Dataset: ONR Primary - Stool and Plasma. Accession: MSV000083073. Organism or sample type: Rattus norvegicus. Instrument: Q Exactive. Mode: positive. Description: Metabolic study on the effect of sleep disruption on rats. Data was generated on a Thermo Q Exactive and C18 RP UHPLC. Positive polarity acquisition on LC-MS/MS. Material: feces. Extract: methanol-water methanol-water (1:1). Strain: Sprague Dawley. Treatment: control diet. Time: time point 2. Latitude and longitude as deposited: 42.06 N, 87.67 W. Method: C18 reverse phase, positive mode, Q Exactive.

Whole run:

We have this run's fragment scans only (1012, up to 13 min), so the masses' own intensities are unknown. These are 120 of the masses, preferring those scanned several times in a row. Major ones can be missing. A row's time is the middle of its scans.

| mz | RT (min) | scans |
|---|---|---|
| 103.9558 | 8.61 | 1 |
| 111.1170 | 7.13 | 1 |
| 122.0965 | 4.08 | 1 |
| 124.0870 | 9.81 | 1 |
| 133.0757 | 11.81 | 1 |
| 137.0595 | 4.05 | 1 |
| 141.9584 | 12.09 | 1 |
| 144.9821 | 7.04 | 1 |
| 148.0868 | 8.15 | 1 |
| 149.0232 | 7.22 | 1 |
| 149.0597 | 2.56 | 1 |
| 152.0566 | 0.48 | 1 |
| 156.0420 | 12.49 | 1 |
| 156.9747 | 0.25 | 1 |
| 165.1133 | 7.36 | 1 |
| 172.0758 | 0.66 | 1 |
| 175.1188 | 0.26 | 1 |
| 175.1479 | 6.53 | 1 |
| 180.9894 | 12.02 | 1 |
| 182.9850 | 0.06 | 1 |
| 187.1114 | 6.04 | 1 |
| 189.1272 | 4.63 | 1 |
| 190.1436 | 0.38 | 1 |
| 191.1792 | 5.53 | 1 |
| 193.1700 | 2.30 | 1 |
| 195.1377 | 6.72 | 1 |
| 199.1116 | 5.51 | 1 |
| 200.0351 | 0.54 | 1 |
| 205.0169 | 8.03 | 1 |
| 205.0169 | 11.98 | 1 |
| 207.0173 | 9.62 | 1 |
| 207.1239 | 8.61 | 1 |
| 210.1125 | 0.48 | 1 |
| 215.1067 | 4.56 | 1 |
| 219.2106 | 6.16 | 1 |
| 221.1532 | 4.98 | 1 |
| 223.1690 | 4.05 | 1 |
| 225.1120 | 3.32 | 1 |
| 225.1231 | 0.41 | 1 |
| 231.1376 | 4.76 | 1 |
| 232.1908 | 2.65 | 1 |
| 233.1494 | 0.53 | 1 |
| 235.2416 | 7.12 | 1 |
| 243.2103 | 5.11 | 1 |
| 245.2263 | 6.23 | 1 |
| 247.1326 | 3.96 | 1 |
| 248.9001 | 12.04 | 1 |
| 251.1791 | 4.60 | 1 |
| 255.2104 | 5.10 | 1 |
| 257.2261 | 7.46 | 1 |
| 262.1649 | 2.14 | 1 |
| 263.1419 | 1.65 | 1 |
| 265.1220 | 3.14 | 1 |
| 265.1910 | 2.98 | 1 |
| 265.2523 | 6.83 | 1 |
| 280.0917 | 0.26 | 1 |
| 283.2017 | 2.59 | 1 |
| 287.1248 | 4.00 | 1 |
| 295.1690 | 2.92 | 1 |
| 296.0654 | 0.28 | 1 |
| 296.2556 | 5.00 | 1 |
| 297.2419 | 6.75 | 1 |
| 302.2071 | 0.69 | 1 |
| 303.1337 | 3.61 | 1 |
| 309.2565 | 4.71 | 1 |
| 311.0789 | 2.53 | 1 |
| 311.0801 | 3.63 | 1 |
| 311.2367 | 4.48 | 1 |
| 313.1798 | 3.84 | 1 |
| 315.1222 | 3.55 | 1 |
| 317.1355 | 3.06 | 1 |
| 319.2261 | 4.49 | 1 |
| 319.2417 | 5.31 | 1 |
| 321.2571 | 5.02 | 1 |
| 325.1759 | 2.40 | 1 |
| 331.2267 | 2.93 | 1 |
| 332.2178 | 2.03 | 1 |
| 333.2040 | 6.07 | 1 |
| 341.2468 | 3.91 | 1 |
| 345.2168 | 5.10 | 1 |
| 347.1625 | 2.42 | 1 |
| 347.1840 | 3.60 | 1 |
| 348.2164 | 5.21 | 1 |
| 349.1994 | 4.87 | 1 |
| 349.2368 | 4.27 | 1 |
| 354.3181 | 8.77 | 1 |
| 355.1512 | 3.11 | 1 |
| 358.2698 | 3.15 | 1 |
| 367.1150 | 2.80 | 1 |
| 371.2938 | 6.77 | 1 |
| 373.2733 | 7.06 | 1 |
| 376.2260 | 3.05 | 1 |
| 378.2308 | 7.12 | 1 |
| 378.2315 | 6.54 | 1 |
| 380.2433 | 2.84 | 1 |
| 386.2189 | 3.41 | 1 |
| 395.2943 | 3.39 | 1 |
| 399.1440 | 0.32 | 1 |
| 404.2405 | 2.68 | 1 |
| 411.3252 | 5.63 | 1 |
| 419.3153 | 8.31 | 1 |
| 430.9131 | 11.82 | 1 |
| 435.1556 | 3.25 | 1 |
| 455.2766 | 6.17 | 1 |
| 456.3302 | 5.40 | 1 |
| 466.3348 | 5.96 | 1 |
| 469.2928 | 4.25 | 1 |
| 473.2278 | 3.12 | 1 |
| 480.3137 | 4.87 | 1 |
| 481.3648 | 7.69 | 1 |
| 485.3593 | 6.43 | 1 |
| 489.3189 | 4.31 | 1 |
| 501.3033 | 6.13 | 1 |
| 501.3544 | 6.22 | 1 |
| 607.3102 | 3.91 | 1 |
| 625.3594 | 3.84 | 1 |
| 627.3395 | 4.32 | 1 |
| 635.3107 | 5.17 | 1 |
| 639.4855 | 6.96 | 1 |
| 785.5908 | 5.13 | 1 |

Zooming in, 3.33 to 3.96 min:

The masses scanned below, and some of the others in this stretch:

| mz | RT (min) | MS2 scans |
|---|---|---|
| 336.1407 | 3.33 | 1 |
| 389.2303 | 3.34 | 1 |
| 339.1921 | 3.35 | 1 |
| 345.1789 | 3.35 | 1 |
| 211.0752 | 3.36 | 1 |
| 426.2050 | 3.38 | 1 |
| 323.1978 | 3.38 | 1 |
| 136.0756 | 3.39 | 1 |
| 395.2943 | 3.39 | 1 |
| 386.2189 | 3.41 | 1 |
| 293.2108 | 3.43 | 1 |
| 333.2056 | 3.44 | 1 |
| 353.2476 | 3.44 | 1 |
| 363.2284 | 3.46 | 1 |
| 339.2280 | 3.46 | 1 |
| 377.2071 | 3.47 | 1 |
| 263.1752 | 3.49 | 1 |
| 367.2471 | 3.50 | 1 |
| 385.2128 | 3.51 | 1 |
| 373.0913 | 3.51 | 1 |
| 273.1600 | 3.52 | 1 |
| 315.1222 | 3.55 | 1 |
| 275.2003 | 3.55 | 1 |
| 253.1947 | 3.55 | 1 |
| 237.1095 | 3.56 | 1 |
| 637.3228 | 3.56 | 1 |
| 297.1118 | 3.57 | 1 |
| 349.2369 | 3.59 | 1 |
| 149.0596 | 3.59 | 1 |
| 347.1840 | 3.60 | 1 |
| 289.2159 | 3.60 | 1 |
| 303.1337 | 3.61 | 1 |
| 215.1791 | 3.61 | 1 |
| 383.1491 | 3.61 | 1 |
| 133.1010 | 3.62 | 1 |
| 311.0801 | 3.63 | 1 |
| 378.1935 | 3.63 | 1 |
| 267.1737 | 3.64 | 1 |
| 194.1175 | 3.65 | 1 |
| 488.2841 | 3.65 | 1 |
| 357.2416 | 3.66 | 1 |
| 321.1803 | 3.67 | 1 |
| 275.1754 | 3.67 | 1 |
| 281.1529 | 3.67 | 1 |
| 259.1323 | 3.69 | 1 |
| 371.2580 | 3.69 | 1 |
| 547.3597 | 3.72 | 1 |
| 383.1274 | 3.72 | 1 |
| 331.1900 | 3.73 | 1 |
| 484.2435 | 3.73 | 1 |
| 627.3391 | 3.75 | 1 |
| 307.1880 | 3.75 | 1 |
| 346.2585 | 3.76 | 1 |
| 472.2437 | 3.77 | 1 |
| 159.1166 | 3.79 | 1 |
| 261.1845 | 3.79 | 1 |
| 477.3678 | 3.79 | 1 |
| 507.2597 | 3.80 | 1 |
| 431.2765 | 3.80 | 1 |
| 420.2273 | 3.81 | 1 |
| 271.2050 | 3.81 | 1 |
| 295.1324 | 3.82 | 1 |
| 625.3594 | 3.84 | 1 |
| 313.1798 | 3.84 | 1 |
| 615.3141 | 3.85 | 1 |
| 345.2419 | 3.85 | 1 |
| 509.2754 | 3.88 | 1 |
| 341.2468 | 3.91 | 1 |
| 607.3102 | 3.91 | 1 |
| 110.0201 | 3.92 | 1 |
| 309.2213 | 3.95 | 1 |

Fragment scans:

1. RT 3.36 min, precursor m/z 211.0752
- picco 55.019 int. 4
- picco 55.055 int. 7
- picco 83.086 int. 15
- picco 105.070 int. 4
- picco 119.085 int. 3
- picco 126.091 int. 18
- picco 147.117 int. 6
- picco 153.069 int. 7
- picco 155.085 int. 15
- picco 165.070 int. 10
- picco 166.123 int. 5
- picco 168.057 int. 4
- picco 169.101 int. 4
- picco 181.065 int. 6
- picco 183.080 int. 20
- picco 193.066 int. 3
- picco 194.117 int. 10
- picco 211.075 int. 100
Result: Ion formula C14H11O2+; adduct and structure open.

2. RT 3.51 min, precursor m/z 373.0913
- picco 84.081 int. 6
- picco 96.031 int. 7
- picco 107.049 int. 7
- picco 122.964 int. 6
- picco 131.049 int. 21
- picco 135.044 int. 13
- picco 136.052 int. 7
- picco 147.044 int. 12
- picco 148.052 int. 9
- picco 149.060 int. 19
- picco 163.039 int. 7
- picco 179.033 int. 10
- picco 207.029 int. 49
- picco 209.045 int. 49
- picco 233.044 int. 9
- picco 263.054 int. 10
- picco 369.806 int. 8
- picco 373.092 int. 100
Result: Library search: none. No formula scored well. Low-mass fragments fit 107.049 C7H7O+, 84.081 C5H10N+.

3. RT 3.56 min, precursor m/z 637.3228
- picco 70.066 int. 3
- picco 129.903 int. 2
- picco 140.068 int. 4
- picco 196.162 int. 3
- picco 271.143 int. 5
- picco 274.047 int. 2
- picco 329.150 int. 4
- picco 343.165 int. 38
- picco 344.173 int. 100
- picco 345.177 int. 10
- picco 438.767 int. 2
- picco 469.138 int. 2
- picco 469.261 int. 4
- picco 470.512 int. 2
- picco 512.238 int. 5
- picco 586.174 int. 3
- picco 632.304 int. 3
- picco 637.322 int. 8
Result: Ion C34H45N4O8+, likely [2M+H]+ of C17H22N2O4; structure open. This ion alone may not settle the call. Estimated probability 0.86.
Assigned peaks:
- 637.322 C34H45N4O8+ (precursor)
- 512.238 C27H34N3O7+
- 344.173 C19H24N2O4+•
- 343.165 C19H23N2O4+
- 329.150 C18H21N2O4+

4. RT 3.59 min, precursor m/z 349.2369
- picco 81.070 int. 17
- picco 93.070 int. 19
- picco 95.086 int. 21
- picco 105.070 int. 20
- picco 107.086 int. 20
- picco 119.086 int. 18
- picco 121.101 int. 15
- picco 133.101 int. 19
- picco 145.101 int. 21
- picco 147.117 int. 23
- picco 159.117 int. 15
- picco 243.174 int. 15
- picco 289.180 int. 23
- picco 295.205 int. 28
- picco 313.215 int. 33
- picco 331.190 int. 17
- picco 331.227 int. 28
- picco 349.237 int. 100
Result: Ion formula C21H33O4+; adduct and structure open. Estimated probability 1.00.
Assigned peaks:
- 349.237 C21H33O4+ (precursor)
- 331.227 C21H31O3+ (loss of H2O)
- 295.205 C21H27O+ (loss of 3 H2O)
- 289.180 C18H25O3+ (loss of C3H8O)
- 243.174 C17H23O+
- 159.117 C12H15+
- 147.117 C11H15+
- 145.101 C11H13+
- 133.101 C10H13+
- 121.101 C9H13+
- 119.086 C9H11+
- 107.086 C8H11+
- 105.070 C8H9+
- 95.086 C7H11+
- 93.070 C7H9+
- 81.070 C6H9+

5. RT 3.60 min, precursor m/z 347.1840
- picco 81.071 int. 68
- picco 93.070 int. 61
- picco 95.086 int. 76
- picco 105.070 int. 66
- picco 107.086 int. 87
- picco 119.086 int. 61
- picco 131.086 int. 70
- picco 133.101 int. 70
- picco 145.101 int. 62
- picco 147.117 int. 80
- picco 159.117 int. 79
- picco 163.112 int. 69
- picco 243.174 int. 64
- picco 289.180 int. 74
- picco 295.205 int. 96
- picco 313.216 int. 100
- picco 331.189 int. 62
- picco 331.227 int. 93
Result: Ion formula C20H27O5+; adduct and structure open. Estimated probability 0.92.
Assigned peaks:
- 289.180 C18H25O3+ (loss of C2H2O2)
- 243.174 C17H23O+
- 163.112 C11H15O+
- 159.117 C12H15+
- 147.117 C11H15+
- 145.101 C11H13+
- 133.101 C10H13+
- 131.086 C10H11+
- 119.086 C9H11+
- 107.086 C8H11+
- 105.070 C8H9+
- 95.086 C7H11+
- 93.070 C7H9+
- 81.071 C6H9+

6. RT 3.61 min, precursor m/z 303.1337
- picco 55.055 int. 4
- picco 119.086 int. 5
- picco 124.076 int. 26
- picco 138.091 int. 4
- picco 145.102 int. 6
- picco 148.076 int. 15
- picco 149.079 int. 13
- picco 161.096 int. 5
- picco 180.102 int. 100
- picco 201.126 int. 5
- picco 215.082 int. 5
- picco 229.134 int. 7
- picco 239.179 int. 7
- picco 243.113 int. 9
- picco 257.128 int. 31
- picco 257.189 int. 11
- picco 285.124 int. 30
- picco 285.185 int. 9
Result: Ion C16H19N2O4+, likely [M+H]+ of C16H18N2O4; structure open. Estimated probability 0.87.
Assigned peaks:
- 285.124 C16H17N2O3+ (loss of H2O)
- 257.128 C15H17N2O2+ (loss of CH2O2)
- 243.113 C14H15N2O2+ (loss of C2H4O2)
- 229.134 C14H17N2O+ (loss of C2H2O3)
- 215.082 C12H11N2O2+ (loss of C4H8O2)
- 180.102 C10H14NO2+
- 161.096 C11H13O+
- 148.076 C9H10NO+
- 145.102 C11H13+
- 138.091 C8H12NO+
- 124.076 C7H10NO+
- 119.086 C9H11+
- 55.055 C4H7+
Structure candidates for C16H18N2O4 [M+H]+, most likely first:
- C=CC1=C(C)C(=CC2=C(C)C(CCC(=O)O)C(=O)N2)NC1=O: 0.16
- not listed: 0.84

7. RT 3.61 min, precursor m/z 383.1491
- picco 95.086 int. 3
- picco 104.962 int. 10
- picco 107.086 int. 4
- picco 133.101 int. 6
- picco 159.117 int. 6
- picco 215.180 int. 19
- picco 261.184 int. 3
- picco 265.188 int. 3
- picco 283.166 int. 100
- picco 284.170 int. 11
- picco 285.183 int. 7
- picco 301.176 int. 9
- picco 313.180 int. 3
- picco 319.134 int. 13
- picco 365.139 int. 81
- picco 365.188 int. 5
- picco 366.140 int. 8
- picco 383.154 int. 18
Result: Tentative composition C17H28NaO6S+. Estimated probability 0.64.
Assigned peaks:
- 383.154 C17H28NaO6S+ (precursor)
- 365.139 C17H26NaO5S+ (loss of H2O)
- 319.134 C16H24NaO3S+ (loss of CH2O2 + H2O)
- 285.183 C17H26NaO2+ (loss of H2O4S)
- 215.180 C16H23+
- 159.117 C12H15+
- 133.101 C10H13+
- 107.086 C8H11+
- 104.962 H2NaO3S+

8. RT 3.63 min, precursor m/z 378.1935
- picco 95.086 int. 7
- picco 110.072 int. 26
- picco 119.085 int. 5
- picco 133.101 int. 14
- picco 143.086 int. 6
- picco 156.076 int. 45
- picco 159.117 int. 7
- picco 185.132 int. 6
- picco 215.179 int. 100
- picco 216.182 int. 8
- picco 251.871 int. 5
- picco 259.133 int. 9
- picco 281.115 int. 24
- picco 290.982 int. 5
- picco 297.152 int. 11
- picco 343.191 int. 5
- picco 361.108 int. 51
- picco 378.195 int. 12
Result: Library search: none. No formula scored well. Low-mass fragments fit 159.117 C12H15+, 143.086 C11H11+, 119.085 C9H11+, 110.072 C5H8N3+, 95.086 C7H11+. Possible markers: 110.072 (histidine immonium).

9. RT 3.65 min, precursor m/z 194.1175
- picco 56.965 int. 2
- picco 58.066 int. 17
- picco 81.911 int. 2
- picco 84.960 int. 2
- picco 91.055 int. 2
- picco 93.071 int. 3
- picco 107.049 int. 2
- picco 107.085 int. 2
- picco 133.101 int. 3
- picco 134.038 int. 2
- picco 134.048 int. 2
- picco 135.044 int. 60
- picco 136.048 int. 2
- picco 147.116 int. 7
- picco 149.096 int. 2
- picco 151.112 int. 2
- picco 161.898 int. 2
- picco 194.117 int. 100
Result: Tentatively (4-carboxyphenyl)methyl-trimethylazanium, C[N+](C)(C)Cc1ccc(C(=O)O)cc1 (C11H16NO2, [M]+). Estimated probability 0.55.
Assigned peaks:
- 194.117 C11H16NO2+ (precursor)
- 149.096 C10H13O+ (loss of CH3NO)
- 135.044 C8H7O2+ (loss of C3H9N)
- 133.101 C10H13+ (loss of CH3NO2)
- 107.049 C7H7O+ (loss of C4H9NO)
- 93.071 C7H9+
- 58.066 C3H8N+
Structure candidates for C11H16NO2 [M]+, most likely first:
- (4-carboxyphenyl)methyl-trimethylazanium, C[N+](C)(C)Cc1ccc(C(=O)O)cc1: 0.55
- (3-carboxyphenyl)methyl-trimethylazanium, C[N+](C)(C)Cc1cccc(C(=O)O)c1: 0.06
- not listed: 0.39

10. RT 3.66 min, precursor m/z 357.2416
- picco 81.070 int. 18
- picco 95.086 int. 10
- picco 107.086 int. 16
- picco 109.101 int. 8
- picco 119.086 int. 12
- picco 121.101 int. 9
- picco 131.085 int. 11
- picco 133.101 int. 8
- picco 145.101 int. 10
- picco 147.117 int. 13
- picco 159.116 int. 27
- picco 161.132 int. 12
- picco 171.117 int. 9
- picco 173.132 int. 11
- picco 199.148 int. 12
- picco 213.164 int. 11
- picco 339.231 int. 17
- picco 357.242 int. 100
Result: Ion formula C23H33O3+; adduct and structure open. Estimated probability 0.99. Likely class: Steroids and steroid derivatives.
Assigned peaks:
- 357.242 C23H33O3+ (precursor)
- 339.231 C23H31O2+ (loss of H2O)
- 213.164 C16H21+
- 199.148 C15H19+
- 173.132 C13H17+
- 171.117 C13H15+
- 161.132 C12H17+
- 159.116 C12H15+
- 147.117 C11H15+
- 145.101 C11H13+
- 133.101 C10H13+
- 131.085 C10H11+
- 121.101 C9H13+
- 119.086 C9H11+
- 109.101 C8H13+
- 107.086 C8H11+
- 95.086 C7H11+
- 81.070 C6H9+

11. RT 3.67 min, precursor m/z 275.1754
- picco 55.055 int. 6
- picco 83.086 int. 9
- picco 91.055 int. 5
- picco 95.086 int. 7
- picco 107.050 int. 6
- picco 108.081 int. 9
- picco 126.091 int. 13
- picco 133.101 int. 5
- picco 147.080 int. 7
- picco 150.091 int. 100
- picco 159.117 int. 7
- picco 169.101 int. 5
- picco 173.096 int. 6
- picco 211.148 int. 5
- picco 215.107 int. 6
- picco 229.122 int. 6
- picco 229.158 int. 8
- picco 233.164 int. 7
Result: Tentative composition C16H23N2O2+. A better scan would help confirm this. Estimated probability 0.72.
Assigned peaks:
- 233.164 C14H21N2O+ (loss of C2H2O)
- 229.122 C15H17O2+ (loss of CH6N2)
- 215.107 C14H15O2+ (loss of C2H8N2)
- 173.096 C12H13O+
- 169.101 C13H13+
- 159.117 C12H15+
- 150.091 C9H12NO+
- 147.080 C10H11O+
- 133.101 C10H13+
- 126.091 C7H12NO+
- 108.081 C7H10N+
- 107.050 C7H7O+
- 95.086 C7H11+
- 91.055 C7H7+
- 83.086 C6H11+
- 55.055 C4H7+

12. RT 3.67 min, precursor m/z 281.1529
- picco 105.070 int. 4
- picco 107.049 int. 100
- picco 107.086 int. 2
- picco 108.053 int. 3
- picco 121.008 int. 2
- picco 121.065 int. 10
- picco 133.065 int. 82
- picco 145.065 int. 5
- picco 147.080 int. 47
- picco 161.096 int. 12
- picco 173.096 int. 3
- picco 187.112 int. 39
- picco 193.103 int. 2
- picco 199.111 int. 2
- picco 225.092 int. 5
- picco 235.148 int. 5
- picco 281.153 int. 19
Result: Ion formula C19H21O2+; adduct and structure open. Estimated probability 0.98.
Assigned peaks:
- 281.153 C19H21O2+ (precursor)
- 235.148 C18H19+ (loss of CH2O2)
- 225.092 C15H13O2+ (loss of C4H8)
- 187.112 C13H15O+ (loss of C6H6O)
- 161.096 C11H13O+
- 147.080 C10H11O+
- 145.065 C10H9O+
- 133.065 C9H9O+
- 121.065 C8H9O+
- 107.049 C7H7O+
- 105.070 C8H9+

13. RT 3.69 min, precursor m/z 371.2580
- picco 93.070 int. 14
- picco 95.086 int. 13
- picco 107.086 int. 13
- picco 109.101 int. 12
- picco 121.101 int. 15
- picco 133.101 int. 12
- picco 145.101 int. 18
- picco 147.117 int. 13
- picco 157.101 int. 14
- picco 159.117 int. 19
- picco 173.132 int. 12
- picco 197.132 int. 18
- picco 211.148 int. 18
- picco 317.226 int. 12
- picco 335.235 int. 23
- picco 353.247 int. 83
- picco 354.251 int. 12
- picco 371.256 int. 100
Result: Ion formula C24H35O3+; adduct and structure open. Estimated probability 1.00. Likely class: Steroids and steroid derivatives.
Assigned peaks:
- 371.256 C24H35O3+ (precursor)
- 211.148 C16H19+
- 197.132 C15H17+
- 173.132 C13H17+
- 159.117 C12H15+
- 157.101 C12H13+
- 147.117 C11H15+
- 145.101 C11H13+
- 133.101 C10H13+
- 121.101 C9H13+
- 109.101 C8H13+
- 107.086 C8H11+
- 95.086 C7H11+
- 93.070 C7H9+

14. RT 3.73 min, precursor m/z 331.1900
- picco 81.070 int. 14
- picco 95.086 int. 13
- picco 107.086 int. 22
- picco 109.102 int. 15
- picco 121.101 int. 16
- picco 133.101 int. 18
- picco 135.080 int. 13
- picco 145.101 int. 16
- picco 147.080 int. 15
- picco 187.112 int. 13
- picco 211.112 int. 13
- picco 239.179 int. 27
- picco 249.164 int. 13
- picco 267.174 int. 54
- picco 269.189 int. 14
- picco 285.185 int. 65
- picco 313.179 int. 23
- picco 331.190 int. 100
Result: Ion formula C20H27O4+; adduct and structure open. Estimated probability 1.00.
Assigned peaks:
- 331.190 C20H27O4+ (precursor)
- 285.185 C19H25O2+ (loss of CH2O2)
- 269.189 C19H25O+ (loss of CH2O3)
- 267.174 C19H23O+ (loss of CH2O2 + H2O)
- 249.164 C19H21+
- 239.179 C18H23+ (loss of C2H4O4)
- 211.112 C15H15O+
- 187.112 C13H15O+
- 147.080 C10H11O+
- 145.101 C11H13+
- 135.080 C9H11O+
- 133.101 C10H13+
- 121.101 C9H13+
- 109.102 C8H13+
- 107.086 C8H11+
- 95.086 C7H11+
- 81.070 C6H9+

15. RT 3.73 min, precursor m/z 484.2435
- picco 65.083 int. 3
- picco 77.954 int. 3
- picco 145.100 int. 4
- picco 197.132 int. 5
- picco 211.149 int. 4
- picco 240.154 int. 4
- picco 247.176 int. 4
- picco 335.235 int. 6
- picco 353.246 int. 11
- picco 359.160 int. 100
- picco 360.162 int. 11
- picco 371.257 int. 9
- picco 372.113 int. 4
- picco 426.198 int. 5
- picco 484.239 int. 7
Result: Tentative composition C26H34N3O6+. A better scan would help confirm this. Estimated probability 0.73.
Assigned peaks:
- 484.239 C26H34N3O6+ (precursor)
- 359.160 C19H23N2O5+
- 353.246 C22H31N3O+•
- 211.149 C16H19+
- 197.132 C15H17+

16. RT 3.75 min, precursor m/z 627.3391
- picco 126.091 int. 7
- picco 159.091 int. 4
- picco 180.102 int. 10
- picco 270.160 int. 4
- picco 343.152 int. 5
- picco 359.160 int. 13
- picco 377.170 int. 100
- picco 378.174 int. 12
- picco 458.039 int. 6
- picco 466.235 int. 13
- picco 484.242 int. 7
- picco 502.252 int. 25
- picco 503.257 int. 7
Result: Tentative composition C33H47N4O8+. Estimated probability 0.63.
Assigned peaks:
- 377.170 C19H25N2O6+
- 359.160 C19H23N2O5+
- 270.160 C16H20N3O+
- 180.102 C10H14NO2+
- 126.091 C7H12NO+

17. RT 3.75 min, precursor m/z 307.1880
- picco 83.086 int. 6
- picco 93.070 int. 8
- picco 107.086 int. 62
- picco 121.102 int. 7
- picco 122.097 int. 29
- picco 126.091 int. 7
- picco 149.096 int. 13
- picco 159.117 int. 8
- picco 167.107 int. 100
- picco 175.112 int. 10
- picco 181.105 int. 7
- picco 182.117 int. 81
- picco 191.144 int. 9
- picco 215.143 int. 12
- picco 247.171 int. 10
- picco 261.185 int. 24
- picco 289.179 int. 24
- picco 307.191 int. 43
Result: Tentative composition C18H27O4+. Estimated probability 0.80.
Assigned peaks:
- 307.191 C18H27O4+ (precursor)
- 289.179 C18H25O3+ (loss of H2O)
- 261.185 C17H25O2+ (loss of CH2O2)
- 215.143 C15H19O+ (loss of C3H8O3)
- 191.144 C13H19O+
- 175.112 C12H15O+
- 167.107 C10H15O2+
- 159.117 C12H15+
- 149.096 C10H13O+
- 121.102 C9H13+
- 107.086 C8H11+
- 93.070 C7H9+
- 83.086 C6H11+

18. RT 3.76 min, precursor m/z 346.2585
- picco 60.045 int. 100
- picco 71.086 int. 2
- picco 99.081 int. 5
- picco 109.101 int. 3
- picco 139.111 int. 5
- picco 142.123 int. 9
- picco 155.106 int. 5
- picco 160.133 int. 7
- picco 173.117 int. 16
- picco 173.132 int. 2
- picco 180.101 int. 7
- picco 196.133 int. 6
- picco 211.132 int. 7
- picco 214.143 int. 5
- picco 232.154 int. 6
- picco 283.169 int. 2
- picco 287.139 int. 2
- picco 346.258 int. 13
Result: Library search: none. No formula scored well. Low-mass fragments fit 173.117 C9H17O3+, 142.123 C8H16NO+, 139.111 C9H15O+, 99.081 C6H11O+.

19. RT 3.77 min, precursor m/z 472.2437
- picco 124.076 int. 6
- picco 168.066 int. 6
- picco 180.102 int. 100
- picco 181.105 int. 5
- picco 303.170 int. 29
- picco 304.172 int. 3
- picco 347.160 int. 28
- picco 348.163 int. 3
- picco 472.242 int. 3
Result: Tentative composition C25H34N3O6+. This ion alone may not settle the call. Estimated probability 0.76.
Assigned peaks:
- 472.242 C25H34N3O6+ (precursor)
- 347.160 C18H23N2O5+
- 303.170 C17H23N2O3+
- 180.102 C10H14NO2+
- 168.066 C8H10NO3+
- 124.076 C7H10NO+

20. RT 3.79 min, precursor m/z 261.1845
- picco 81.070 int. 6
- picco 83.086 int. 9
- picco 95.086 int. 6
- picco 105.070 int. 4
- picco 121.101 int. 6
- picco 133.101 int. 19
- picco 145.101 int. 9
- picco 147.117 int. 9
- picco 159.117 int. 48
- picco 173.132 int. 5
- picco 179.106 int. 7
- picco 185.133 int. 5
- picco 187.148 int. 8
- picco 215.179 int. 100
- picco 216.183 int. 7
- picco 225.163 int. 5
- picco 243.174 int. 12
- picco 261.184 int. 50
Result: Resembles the [M+H]+ spectrum of (5xi,9xi,13alpha)-Pimara-7,15-dien-18-oic acid (C=CC1(C)CCC2C(=CCC3C(C)(C(=O)O)CCCC23C)C1, m/z 303.2319); the precursor differs by -C3H6. (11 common, 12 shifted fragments) Formula C17H24O2, [M+H]+. Treat the relationship as a lead only.
Assigned peaks:
- 261.184 C17H25O2+ (precursor)
- 243.174 C17H23O+ (loss of H2O)
- 225.163 C17H21+ (loss of 2 H2O)
- 215.179 C16H23+ (loss of CH2O2)
- 187.148 C14H19+ (loss of C3H6O2)
- 185.133 C14H17+ (loss of C3H8O2)
- 179.106 C11H15O2+ (loss of C6H10)
- 173.132 C13H17+ (loss of C4H8O2)
- 159.117 C12H15+
- 147.117 C11H15+
- 145.101 C11H13+
- 133.101 C10H13+
- 121.101 C9H13+
- 105.070 C8H9+
- 95.086 C7H11+
- 83.086 C6H11+
- 81.070 C6H9+

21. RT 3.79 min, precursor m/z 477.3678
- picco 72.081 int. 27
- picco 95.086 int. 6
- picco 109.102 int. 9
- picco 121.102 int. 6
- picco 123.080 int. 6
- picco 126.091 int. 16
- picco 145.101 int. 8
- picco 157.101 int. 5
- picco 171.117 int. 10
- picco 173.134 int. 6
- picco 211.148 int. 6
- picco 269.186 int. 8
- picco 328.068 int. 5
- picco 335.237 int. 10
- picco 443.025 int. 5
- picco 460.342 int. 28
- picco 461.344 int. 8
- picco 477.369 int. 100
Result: Ion C28H49N2O4+, likely [M+H]+ of C28H48N2O4; structure open. Estimated probability 0.71. Likely class: Steroids and steroid derivatives.
Assigned peaks:
- 477.369 C28H49N2O4+ (precursor)
- 460.342 C28H46NO4+ (loss of NH3)
- 269.186 C14H25N2O3+
- 211.148 C16H19+
- 173.134 C13H17+
- 171.117 C13H15+
- 157.101 C12H13+
- 145.101 C11H13+
- 126.091 C7H12NO+
- 123.080 C8H11O+
- 121.102 C9H13+
- 109.102 C8H13+
- 95.086 C7H11+
- 72.081 C4H10N+
Structure candidates for C28H48N2O4 [M+H]+, most likely first:
- CC(CCC(=O)NCCCCN)C1CCC2C3C(=O)C(O)C4CC(O)CCC4(C)C3CCC12C (in silico): 0.06
- CC(CCC(=O)NCCCCN)C1CCC2C3C(O)CC4CC(=O)CCC4(C)C3CC(O)C12C (in silico): 0.05
- not listed: 0.89

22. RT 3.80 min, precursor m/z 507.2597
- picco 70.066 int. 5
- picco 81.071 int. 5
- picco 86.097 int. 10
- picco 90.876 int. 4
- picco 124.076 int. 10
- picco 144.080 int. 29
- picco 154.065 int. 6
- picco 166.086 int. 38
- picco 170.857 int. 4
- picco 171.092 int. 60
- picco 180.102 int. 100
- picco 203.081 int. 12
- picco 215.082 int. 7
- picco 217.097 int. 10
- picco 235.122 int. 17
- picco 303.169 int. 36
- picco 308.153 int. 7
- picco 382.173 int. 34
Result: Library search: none. No formula scored well. Low-mass fragments fit 171.092 C11H11N2+, 144.080 C10H10N+, 124.076 C7H10NO+, 86.097 C5H12N+, 70.066 C4H8N+.

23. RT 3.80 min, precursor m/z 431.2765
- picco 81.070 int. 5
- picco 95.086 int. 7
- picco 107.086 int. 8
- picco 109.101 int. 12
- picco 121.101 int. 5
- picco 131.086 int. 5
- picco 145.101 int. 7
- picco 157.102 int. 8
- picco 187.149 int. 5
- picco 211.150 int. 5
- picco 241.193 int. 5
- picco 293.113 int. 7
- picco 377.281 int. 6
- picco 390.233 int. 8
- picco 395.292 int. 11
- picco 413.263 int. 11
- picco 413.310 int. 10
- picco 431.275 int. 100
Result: Tentative composition C24H40NaO5+. Estimated probability 0.80.
Assigned peaks:
- 431.275 C24H40NaO5+ (precursor)
- 187.149 C14H19+
- 157.102 C12H13+
- 145.101 C11H13+
- 131.086 C10H11+
- 121.101 C9H13+
- 109.101 C8H13+
- 107.086 C8H11+
- 95.086 C7H11+
- 81.070 C6H9+

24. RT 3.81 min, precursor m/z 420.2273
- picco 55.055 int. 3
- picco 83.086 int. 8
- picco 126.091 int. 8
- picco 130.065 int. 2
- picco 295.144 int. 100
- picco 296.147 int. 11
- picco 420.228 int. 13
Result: Ion C25H30N3O3+, likely [M+H]+ of C25H29N3O3; structure open. Estimated probability 0.70.
Assigned peaks:
- 420.228 C25H30N3O3+ (precursor)
- 295.144 C18H19N2O2+
- 126.091 C7H12NO+
- 83.086 C6H11+

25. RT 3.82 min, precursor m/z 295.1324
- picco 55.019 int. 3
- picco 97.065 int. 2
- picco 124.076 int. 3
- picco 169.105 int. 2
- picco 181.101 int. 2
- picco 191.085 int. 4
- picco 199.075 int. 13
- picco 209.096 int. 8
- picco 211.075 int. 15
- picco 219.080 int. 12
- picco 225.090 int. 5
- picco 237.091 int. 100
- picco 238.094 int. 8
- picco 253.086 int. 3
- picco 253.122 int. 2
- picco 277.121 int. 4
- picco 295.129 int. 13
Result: Ion formula C19H19O3+; adduct and structure open. Estimated probability 1.00.
Assigned peaks:
- 237.091 C16H13O2+ (loss of C3H6O)
- 219.080 C16H11O+ (loss of C3H8O2)
- 211.075 C14H11O2+ (loss of C5H8O)
- 209.096 C15H13O+ (loss of C4H6O2)
- 199.075 C13H11O2+ (loss of C6H8O)
Structure candidates for C19H18O3 [M+H]+, most likely first:
- O=C1C=CCCc2ccc(O)c(c2)-c2cc(ccc2O)CC1: 0.15
- O=C1C=CCCCc2ccc(O)c(c2)-c2cc(ccc2O)C1: 0.03
- not listed: 0.82

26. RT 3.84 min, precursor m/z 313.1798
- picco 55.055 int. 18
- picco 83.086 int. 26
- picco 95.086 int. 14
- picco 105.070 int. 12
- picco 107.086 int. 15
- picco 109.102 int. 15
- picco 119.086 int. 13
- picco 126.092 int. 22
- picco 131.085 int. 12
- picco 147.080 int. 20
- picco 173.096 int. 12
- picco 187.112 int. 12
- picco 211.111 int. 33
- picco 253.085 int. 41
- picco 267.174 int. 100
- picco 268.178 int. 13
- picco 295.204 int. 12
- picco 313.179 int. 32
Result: Ion formula C20H25O3+; adduct and structure open. Estimated probability 0.99.
Assigned peaks:
- 313.179 C20H25O3+ (precursor)
- 267.174 C19H23O+ (loss of CH2O2)
- 211.111 C15H15O+
- 187.112 C13H15O+
- 173.096 C12H13O+
- 147.080 C10H11O+
- 131.085 C10H11+
- 119.086 C9H11+
- 109.102 C8H13+
- 107.086 C8H11+
- 105.070 C8H9+
- 95.086 C7H11+
- 83.086 C6H11+
- 55.055 C4H7+

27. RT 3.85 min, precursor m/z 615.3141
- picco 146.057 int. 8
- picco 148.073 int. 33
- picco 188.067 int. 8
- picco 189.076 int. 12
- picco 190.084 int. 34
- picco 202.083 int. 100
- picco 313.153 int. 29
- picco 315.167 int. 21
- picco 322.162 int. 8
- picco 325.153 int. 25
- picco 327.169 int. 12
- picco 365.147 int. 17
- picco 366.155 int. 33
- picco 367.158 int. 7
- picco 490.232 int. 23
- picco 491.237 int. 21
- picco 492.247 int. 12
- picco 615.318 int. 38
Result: Tentatively Urobilinogen, CCC1=C(C)C(Cc2[nH]c(Cc3[nH]c(CC4NC(=O)C(C)=C4CC)c(C)c3CCC(=O)O)c(CCC(=O)O)c2C)NC1=O (C33H44N4O6, [M+Na]+). Estimated probability 0.68. Likely class: Tetrapyrroles and derivatives.
Assigned peaks:
- 615.318 C33H44N4NaO6+ (precursor)
- 492.247 C26H35N3NaO5+
- 490.232 C26H33N3NaO5+
- 327.169 C17H24N2NaO3+
- 325.153 C17H22N2NaO3+
- 322.162 C15H25NNaO5+
- 315.167 C13H23N4O5+
- 313.153 C16H22N2NaO3+
- 202.083 C10H13NNaO2+
- 190.084 C9H13NNaO2+
- 189.076 C8H13O5+
- 188.067 C6H10N3O4+
- 148.073 C7H11NNaO+
Structure candidates for C33H44N4O6 [M+Na]+, most likely first:
- Urobilinogen, CCC1=C(C)C(Cc2[nH]c(Cc3[nH]c(CC4NC(=O)C(C)=C4CC)c(C)c3CCC(=O)O)c(CCC(=O)O)c2C)NC1=O: 0.68
- CCC1=C(C)C(Cc2[nH]c(Cc3[nH]c(CC4NC(=O)C(CC)=C4C)c(C)c3CCC(=O)O)c(CCC(=O)O)c2C)NC1=O: 0.08
- not listed: 0.24

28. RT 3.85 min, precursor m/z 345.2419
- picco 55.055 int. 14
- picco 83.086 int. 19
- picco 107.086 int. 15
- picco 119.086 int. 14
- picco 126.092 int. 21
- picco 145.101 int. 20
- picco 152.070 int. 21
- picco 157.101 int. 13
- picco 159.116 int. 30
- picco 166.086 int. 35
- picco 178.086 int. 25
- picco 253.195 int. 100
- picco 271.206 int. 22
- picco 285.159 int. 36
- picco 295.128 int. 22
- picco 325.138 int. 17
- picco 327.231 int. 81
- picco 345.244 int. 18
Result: Ion C22H33O3+, likely [M+H]+ of C22H32O3; structure open. Estimated probability 0.70.
Assigned peaks:
- 345.244 C22H33O3+ (precursor)
- 327.231 C22H31O2+ (loss of H2O)
- 271.206 C19H27O+ (loss of C3H6O2)
- 253.195 C19H25+ (loss of C3H8O3)
- 159.116 C12H15+
- 157.101 C12H13+
- 145.101 C11H13+
- 119.086 C9H11+
- 107.086 C8H11+
- 83.086 C6H11+
- 55.055 C4H7+
Structure candidates for C22H32O3 [M+H]+, most likely first:
- CC1C(=O)OC2CC3C4CCC5CC(=O)CCC5(C)C4CCC3(C)C21: 0.22
- CC1C(=O)OC2CC3C4CCC5CC6OC6CC5(C)C4CCC3(C)C21: 0.07
- Vespertilin, CC1C(=O)OC2CC3C4CC=C5CC(O)CCC5(C)C4CCC3(C)C21: 0.06
- CC12CCC(=O)CC1CCC1C2CCC2(C)C1CCC21CC(=O)CO1: 0.03
- not listed: 0.62

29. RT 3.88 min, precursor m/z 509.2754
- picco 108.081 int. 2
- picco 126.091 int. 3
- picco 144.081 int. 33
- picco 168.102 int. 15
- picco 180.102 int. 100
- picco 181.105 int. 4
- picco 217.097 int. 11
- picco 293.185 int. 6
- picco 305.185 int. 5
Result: Tentative composition C28H37N4O5+. This ion alone may not settle the call. Estimated probability 0.63.
Assigned peaks:
- 305.185 C17H25N2O3+
- 293.185 C16H25N2O3+
- 217.097 C12H13N2O2+
- 180.102 C10H14NO2+
- 168.102 C9H14NO2+
- 144.081 C10H10N+

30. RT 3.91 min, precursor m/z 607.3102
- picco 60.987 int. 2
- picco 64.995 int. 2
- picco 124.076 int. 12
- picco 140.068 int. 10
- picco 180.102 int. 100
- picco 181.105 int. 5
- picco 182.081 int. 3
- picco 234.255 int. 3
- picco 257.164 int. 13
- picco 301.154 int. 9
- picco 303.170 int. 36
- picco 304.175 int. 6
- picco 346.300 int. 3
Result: Ion C33H43N4O7+, likely [M+H]+ of C33H42N4O7; structure open. Estimated probability 0.87. Likely class: Tetrapyrroles and derivatives.
Assigned peaks:
- 303.170 C17H23N2O3+
- 301.154 C17H21N2O3+
- 257.164 C16H21N2O+
- 180.102 C10H14NO2+
- 124.076 C7H10NO+

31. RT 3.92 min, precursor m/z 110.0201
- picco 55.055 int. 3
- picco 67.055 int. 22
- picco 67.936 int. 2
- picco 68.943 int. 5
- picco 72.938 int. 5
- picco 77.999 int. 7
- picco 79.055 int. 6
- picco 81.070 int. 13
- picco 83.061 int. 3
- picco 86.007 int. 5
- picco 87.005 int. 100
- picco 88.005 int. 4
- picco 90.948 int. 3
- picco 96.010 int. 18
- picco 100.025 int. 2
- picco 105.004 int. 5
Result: Likely inorganic or metal-containing ion. A better scan would help confirm this. Estimated probability 0.90.

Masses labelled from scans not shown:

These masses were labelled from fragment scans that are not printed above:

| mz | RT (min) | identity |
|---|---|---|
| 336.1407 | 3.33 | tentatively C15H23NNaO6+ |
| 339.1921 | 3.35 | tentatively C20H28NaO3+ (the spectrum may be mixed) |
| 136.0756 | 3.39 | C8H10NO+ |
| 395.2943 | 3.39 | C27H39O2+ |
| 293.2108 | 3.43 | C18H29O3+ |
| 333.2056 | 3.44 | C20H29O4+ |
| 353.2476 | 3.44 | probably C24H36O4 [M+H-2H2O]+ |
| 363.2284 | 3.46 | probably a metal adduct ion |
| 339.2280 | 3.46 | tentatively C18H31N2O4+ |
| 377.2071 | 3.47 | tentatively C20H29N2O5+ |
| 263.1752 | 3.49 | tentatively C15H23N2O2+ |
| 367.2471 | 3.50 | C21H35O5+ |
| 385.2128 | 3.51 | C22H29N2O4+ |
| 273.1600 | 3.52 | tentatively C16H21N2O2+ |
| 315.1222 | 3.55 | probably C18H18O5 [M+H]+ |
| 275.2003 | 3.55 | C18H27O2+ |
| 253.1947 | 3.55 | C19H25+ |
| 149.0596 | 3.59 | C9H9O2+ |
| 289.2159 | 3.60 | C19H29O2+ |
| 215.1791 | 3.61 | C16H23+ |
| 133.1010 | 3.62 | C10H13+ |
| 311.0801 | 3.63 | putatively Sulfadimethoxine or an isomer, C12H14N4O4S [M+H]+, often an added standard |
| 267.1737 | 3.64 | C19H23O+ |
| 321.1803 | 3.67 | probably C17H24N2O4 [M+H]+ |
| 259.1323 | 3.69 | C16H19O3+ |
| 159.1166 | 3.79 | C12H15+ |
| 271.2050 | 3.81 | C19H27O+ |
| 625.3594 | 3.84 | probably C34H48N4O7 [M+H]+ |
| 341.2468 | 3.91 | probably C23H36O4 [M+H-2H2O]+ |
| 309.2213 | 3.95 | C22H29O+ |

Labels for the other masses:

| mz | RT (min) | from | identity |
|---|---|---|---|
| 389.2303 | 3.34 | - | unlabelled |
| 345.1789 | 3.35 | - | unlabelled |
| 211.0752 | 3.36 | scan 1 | probably C14H11O2+ |
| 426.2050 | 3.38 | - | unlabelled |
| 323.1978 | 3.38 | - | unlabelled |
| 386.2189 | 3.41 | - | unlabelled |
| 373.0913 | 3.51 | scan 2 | unlabelled |
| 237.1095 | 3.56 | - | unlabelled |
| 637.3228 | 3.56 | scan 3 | probably C17H22N2O4 [2M+H]+ |
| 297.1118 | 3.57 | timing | probably [M+H-H2O]+ of the molecule that gives 315.1222 (C18H18O5) |
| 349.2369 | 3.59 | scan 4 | C21H33O4+ |
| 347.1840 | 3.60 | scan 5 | C20H27O5+ |
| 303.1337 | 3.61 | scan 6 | probably C16H18N2O4 [M+H]+ |
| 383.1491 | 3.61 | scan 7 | tentatively C17H28NaO6S+ |
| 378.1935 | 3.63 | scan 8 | unlabelled |
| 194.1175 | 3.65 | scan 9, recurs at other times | tentatively (4-carboxyphenyl)methyl-trimethylazanium, C11H16NO2 [M]+, usually a lab contaminant (perhaps background, or a peak's tail) |
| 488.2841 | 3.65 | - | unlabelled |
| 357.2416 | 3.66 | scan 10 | C23H33O3+ |
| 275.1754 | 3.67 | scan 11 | tentatively C16H23N2O2+ |
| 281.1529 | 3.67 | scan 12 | C19H21O2+ |
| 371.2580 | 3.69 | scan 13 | C24H35O3+ |
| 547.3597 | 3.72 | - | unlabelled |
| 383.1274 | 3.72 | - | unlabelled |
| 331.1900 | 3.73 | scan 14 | C20H27O4+ |
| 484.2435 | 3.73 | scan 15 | tentatively C26H34N3O6+ |
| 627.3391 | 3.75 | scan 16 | tentatively C33H47N4O8+ |
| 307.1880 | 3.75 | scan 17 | tentatively C18H27O4+ |
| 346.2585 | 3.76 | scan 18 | unlabelled |
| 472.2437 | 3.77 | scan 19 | tentatively C25H34N3O6+ |
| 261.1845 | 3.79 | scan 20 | probably C17H24O2 [M+H]+ |
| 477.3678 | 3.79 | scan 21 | probably C28H48N2O4 [M+H]+ |
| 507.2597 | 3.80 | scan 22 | unlabelled |
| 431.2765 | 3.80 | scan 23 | tentatively C24H40NaO5+ |
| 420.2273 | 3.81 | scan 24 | probably C25H29N3O3 [M+H]+ |
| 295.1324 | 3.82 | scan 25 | C19H19O3+ |
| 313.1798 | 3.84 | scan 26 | C20H25O3+ |
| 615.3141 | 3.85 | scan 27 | tentatively Urobilinogen, C33H44N4O6 [M+Na]+ |
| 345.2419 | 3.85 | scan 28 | probably C22H32O3 [M+H]+ |
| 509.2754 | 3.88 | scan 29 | tentatively C28H37N4O5+ |
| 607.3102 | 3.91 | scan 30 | probably C33H42N4O7 [M+H]+ |
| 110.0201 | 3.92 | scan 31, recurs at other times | probably an inorganic or metal-containing ion (perhaps background, or a peak's tail) |

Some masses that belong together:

- At 3.55 min, 2 masses probably come from one molecule, C18H18O5: 315.1222 [M+H]+ and 297.1118 [M+H-H2O]+.